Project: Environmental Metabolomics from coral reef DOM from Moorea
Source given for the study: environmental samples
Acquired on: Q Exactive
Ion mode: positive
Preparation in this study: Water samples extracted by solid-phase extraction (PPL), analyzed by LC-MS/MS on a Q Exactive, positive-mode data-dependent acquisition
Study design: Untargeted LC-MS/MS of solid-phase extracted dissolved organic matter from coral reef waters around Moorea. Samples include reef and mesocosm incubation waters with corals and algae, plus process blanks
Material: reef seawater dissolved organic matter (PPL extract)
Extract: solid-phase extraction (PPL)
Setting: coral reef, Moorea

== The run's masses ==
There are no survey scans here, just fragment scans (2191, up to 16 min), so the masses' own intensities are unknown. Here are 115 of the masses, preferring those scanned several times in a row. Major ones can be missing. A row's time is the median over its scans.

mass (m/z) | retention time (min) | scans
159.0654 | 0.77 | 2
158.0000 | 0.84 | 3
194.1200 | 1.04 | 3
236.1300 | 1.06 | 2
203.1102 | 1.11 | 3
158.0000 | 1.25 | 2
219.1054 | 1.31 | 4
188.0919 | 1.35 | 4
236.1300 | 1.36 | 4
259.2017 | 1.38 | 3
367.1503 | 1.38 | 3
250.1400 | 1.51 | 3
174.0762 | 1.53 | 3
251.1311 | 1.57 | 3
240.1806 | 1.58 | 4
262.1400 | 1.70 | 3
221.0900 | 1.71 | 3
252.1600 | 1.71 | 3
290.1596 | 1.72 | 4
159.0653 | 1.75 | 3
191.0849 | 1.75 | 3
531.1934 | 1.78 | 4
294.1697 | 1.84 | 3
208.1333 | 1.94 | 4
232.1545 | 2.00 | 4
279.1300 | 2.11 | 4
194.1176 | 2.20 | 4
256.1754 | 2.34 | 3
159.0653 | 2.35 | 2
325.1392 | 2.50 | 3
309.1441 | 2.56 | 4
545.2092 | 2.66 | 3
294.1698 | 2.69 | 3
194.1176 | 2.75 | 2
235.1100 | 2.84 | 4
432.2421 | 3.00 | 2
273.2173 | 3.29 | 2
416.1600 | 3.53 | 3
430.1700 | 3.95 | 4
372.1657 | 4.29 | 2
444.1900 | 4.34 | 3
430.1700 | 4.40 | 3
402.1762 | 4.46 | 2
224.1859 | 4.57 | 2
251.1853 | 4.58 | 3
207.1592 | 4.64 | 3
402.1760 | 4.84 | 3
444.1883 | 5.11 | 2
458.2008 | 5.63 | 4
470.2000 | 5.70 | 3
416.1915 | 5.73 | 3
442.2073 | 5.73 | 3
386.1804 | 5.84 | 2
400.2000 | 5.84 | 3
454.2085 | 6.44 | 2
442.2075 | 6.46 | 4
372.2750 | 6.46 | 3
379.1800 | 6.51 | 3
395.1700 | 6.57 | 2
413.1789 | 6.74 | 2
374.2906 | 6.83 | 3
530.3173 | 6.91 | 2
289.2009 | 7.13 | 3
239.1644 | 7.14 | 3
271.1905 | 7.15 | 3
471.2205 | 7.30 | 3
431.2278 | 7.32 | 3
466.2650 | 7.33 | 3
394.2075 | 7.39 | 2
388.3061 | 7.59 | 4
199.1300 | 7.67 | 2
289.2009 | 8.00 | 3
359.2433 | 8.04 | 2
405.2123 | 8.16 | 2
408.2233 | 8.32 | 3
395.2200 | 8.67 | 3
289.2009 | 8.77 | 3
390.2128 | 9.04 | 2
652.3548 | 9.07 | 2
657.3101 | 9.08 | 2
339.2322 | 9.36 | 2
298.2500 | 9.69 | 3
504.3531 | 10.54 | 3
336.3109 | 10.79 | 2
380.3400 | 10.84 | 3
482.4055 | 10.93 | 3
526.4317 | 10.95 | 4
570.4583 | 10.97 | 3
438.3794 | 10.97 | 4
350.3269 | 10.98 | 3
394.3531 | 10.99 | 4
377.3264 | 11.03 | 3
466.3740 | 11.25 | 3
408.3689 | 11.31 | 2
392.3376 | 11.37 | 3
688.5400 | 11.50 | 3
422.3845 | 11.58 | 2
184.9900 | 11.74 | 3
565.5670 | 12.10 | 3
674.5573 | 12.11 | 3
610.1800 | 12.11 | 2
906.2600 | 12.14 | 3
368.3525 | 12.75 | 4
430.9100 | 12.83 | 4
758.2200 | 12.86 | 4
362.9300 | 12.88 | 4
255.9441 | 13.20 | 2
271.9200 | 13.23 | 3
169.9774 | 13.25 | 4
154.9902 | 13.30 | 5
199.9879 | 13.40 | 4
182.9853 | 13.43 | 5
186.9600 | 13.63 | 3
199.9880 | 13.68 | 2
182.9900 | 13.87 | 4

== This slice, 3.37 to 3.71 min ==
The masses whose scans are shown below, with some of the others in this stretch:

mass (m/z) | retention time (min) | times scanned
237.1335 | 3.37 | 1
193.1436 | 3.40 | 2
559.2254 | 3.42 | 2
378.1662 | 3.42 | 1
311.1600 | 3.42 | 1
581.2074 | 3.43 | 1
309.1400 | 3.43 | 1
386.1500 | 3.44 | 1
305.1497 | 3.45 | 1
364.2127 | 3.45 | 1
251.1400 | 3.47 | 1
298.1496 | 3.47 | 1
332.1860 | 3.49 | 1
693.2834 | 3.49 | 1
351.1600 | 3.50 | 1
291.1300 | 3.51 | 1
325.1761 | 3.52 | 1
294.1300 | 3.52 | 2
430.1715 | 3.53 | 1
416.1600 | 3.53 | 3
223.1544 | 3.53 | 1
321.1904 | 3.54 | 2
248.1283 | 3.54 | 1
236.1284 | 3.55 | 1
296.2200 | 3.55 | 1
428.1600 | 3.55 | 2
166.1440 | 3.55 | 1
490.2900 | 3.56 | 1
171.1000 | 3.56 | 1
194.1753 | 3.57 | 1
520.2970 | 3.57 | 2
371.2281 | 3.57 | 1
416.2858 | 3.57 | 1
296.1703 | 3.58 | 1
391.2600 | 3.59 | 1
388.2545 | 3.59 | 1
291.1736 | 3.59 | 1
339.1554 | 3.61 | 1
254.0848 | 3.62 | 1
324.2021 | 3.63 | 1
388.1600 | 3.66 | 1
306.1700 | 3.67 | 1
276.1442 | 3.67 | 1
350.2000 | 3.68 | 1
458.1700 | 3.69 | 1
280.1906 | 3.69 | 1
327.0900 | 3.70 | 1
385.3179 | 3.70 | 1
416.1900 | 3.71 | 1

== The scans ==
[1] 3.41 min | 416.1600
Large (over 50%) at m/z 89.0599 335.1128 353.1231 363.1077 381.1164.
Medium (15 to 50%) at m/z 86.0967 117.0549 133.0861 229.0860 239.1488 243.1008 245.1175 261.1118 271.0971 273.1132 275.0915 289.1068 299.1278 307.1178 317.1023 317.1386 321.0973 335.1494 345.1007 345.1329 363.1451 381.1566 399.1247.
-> Low-mass fragments fit 133.0861 C6H13O3+, 117.0549 C5H9O3+, 89.0599 C4H9O2+, 86.0967 C5H12N+.

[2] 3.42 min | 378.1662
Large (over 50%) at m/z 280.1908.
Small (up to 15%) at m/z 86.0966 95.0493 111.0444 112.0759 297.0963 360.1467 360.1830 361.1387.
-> Low-mass fragments fit 112.0759 C6H10NO+, 111.0444 C6H7O2+.

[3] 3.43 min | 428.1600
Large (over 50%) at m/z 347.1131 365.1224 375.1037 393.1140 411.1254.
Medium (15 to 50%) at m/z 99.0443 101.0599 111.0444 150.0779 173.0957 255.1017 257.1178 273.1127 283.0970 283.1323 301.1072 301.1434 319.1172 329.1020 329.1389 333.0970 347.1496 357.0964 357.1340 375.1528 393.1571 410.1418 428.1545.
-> Reads as metal adduct ion. A better scan would help confirm this. Estimated probability 0.73.

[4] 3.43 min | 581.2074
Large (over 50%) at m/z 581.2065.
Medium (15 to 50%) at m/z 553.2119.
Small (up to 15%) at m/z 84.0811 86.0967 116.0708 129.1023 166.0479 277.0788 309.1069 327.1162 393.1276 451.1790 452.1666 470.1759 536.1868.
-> Likely formula C23H34N4O12 ([M+Na]+, ion C23H34N4NaO12+). Another ion of the same compound would help confirm this. Estimated probability 0.84.

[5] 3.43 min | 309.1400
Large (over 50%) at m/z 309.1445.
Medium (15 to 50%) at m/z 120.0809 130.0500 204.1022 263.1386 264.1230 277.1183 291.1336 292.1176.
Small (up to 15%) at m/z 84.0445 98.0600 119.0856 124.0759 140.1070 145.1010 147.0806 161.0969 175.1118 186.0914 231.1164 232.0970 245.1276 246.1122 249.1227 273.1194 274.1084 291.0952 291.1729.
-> Precursor loses 2 H2O to 273.1194. Low-mass fragments fit 130.0500 C5H8NO3+, 124.0759 C7H10NO+, 120.0809 C8H10N+, 98.0600 C5H8NO+, 84.0445 C4H6NO+.

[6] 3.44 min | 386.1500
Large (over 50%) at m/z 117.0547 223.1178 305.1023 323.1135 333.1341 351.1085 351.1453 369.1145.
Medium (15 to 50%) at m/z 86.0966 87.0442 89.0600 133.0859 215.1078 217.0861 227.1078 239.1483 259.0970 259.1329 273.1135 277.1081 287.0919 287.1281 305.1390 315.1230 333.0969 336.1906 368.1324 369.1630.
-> Low-mass fragments fit 133.0859 C6H13O3+, 117.0547 C5H9O3+, 89.0600 C4H9O2+, 87.0442 C4H7O2+, 86.0966 C5H12N+.

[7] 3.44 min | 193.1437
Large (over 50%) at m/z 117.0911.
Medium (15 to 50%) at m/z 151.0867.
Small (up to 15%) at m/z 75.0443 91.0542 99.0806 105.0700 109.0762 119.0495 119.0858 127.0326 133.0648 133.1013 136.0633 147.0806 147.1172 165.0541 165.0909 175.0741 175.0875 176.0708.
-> Likely formula C9H20O4 ([M+H]+, ion C9H21O4+). Estimated probability 0.88.

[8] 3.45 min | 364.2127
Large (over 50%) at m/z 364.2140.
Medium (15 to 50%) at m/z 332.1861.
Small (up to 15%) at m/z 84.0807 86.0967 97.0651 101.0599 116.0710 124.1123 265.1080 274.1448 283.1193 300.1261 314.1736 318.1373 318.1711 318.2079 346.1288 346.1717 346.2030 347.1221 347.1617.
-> Likely formula C20H29NO5 ([M+H]+, ion C20H30NO5+). Estimated probability 0.83.

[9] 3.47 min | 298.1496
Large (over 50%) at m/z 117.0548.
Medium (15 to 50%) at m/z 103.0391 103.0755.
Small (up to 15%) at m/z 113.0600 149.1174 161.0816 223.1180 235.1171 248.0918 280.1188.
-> [M+NH4]+ of C11H20O8; best candidate, uncertain: COC(=O)COCCOCCOCCOCC(=O)O. Estimated probability 0.55.
Chance of each structure for C11H20O8 [M+NH4]+: COC(=O)COCCOCCOCCOCC(=O)O: 55% | something else: 45%

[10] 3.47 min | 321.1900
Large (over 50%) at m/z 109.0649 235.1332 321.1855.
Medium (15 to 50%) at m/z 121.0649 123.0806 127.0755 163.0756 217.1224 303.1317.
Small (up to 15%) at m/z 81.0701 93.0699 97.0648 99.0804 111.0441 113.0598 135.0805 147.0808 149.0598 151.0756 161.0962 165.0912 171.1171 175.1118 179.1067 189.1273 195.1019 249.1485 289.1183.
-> Tentative formulas, best first: C15H29O7+, score 0.33. Low-mass fragments fit 165.0912 C10H13O2+, 127.0755 C7H11O2+, 123.0806 C8H11O+, 121.0649 C8H9O+, 109.0649 C7H9O+.

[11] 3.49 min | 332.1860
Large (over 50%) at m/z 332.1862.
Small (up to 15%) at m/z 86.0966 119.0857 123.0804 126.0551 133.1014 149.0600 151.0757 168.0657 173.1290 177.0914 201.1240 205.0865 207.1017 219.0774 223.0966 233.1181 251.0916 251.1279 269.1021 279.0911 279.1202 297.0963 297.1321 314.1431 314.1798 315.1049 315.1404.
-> Best ion formula, uncertain: C19H26NO4+. May be an in-source fragment.

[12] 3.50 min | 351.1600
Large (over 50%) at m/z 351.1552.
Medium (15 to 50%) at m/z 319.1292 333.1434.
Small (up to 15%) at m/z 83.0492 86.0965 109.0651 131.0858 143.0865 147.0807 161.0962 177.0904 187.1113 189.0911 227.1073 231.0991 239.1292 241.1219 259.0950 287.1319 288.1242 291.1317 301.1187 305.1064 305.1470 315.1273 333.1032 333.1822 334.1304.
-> Low-mass fragments fit 131.0858 C10H11+, 109.0651 C7H9O+, 86.0965 C5H12N+, 83.0492 C5H7O+.

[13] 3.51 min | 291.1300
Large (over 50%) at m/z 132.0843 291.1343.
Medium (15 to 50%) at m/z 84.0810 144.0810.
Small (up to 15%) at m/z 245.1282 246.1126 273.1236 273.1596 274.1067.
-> Tentative formulas, best first: C14H24KN2S+, score 0.11. Low-mass fragments fit 84.0810 C5H10N+.

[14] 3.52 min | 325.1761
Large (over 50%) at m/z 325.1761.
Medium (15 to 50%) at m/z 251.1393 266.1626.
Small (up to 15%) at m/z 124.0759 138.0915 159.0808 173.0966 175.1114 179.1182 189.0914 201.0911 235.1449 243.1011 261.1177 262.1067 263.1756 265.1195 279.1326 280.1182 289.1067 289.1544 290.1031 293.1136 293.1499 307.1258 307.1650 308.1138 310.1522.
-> Best ion formula, uncertain: C16H25N2O5+. A better scan would help confirm this. Estimated probability 0.89.

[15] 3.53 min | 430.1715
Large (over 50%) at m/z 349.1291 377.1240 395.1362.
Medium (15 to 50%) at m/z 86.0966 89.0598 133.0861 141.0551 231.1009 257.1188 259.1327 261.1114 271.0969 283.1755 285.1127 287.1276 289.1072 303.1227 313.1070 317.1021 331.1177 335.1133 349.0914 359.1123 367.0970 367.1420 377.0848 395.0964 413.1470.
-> Likely formula C19H24O10 ([M+NH4]+, ion C19H28NO10+). Estimated probability 0.93.

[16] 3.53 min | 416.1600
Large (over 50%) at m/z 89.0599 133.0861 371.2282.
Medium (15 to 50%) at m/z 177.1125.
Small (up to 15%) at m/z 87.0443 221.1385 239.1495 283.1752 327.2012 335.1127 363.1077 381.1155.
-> Low-mass fragments fit 133.0861 C6H13O3+, 89.0599 C4H9O2+.

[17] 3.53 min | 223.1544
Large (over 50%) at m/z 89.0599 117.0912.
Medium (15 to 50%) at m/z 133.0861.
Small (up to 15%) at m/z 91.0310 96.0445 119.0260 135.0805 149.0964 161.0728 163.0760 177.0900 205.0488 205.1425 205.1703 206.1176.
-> [M+H]+ of C10H22O5; best candidate, uncertain: 3,6,9,12-Tetraoxatetradecan-1-ol, CCOCCOCCOCCOCCO. Estimated probability 0.56.
Chance of each structure for C10H22O5 [M+H]+: 3,6,9,12-Tetraoxatetradecan-1-ol, CCOCCOCCOCCOCCO: 56% | something else: 44%

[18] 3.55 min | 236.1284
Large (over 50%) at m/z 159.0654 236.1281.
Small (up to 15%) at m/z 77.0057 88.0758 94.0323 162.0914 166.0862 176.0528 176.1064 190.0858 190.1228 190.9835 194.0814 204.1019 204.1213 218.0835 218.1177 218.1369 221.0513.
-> Best ion formula, uncertain: C13H18NO3+.

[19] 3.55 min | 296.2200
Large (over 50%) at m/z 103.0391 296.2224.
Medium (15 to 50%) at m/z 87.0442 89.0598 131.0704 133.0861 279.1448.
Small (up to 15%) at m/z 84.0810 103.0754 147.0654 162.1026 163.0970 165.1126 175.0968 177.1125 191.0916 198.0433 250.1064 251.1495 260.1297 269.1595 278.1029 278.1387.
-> Low-mass fragments fit 133.0861 C6H13O3+, 131.0704 C6H11O3+, 103.0391 C4H7O3+, 89.0598 C4H9O2+, 87.0442 C4H7O2+.

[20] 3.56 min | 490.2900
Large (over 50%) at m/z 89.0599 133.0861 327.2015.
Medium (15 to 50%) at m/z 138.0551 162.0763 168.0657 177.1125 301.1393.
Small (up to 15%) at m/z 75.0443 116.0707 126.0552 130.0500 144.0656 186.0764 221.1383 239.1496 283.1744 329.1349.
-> Low-mass fragments fit 168.0657 C8H10NO3+, 162.0763 C6H12NO4+, 138.0551 C7H8NO2+, 133.0861 C6H13O3+, 89.0599 C4H9O2+.

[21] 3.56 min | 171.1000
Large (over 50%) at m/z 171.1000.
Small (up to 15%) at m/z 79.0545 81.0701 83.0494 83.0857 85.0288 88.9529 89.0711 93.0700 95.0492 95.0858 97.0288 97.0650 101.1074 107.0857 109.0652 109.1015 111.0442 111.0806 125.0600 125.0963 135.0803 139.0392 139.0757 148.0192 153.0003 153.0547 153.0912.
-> Low-mass fragments fit 153.0912 C9H13O2+, 125.0963 C8H13O+, 111.0806 C7H11O+, 111.0442 C6H7O2+, 97.0650 C6H9O+.

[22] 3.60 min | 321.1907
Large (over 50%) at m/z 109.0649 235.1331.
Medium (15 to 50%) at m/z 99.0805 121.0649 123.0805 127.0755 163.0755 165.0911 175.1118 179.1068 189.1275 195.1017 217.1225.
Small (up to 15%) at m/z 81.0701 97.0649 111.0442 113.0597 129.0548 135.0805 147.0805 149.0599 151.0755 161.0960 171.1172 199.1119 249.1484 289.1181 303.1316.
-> Tentative formulas, best first: C15H29O7+, score 0.77. Top candidate: [M+H]+ of C15H28O7. Low-mass fragments fit 127.0755 C7H11O2+, 121.0649 C8H9O+, 109.0649 C7H9O+, 99.0805 C6H11O+, 81.0701 C6H9+.

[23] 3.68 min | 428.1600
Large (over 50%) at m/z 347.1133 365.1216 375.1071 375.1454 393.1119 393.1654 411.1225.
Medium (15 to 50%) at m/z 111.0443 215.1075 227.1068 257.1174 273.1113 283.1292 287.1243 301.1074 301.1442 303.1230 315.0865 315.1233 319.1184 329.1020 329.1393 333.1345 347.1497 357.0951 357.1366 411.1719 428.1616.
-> Reads as metal adduct ion. Estimated probability 0.74.

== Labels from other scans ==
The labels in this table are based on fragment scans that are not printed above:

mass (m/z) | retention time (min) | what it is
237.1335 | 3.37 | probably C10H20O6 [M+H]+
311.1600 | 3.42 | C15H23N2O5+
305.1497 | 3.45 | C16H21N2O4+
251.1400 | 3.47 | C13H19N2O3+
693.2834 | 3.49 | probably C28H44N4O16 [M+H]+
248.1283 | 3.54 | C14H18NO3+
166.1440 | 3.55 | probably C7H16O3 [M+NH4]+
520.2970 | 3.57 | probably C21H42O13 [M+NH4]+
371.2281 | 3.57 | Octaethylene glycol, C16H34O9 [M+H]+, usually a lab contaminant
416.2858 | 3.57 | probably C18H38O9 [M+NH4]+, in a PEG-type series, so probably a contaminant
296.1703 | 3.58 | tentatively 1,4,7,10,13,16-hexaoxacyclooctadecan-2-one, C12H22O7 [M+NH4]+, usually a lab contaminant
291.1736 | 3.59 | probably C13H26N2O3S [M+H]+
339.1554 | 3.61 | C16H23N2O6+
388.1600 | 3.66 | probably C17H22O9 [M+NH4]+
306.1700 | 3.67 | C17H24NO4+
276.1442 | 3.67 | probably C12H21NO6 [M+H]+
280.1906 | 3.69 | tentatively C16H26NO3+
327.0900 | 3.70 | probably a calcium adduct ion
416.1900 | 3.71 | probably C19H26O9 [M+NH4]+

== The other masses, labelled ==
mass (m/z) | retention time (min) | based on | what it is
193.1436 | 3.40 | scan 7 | probably C9H20O4 [M+H]+
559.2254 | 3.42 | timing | probably [M+H]+ of the molecule that gives 581.2074 (C23H34N4O12)
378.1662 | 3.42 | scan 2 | unknown
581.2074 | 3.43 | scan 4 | probably C23H34N4O12 [M+Na]+
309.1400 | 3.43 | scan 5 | unknown
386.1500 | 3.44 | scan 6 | unknown
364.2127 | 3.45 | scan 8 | probably C20H29NO5 [M+H]+
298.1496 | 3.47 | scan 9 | tentatively COC(=O)COCCOCCOCCOCC(=O)O, C11H20O8 [M+NH4]+, usually a lab contaminant
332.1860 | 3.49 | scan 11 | tentatively C19H26NO4+
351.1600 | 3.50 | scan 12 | unknown
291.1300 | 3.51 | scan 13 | unknown
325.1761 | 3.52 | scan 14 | tentatively C16H25N2O5+
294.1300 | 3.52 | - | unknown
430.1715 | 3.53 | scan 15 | probably C19H24O10 [M+NH4]+
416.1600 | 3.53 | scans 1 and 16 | unknown
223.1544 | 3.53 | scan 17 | tentatively 3,6,9,12-Tetraoxatetradecan-1-ol, C10H22O5 [M+H]+, usually a lab contaminant
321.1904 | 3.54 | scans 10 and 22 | unknown
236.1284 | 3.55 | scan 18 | tentatively C13H18NO3+
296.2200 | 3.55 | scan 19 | unknown
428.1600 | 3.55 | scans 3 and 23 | probably a metal adduct ion
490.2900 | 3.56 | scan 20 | unknown
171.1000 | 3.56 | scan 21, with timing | probably [M+Na]+ of the molecule that gives 166.1440 (C7H16O3)
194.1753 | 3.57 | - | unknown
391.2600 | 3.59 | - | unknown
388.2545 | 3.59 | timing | probably [M+NH4]+ of the molecule that gives 371.2281 (Octaethylene glycol), usually a lab contaminant
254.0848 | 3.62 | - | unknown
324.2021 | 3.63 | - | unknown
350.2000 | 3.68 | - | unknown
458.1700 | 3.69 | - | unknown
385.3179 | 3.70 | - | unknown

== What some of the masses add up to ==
- At 3.43 min, 2 masses probably come from one molecule, C23H34N4O12: 581.2074 [M+Na]+ and 559.2254 [M+H]+.
- At 3.55 min, 2 masses probably come from one molecule, C7H16O3: 166.1440 [M+NH4]+ and 171.1000 [M+Na]+.
- At 3.57 min, 2 masses probably come from one molecule, Octaethylene glycol (C16H34O9), usually a lab contaminant: 371.2281 [M+H]+ and 388.2545 [M+NH4]+.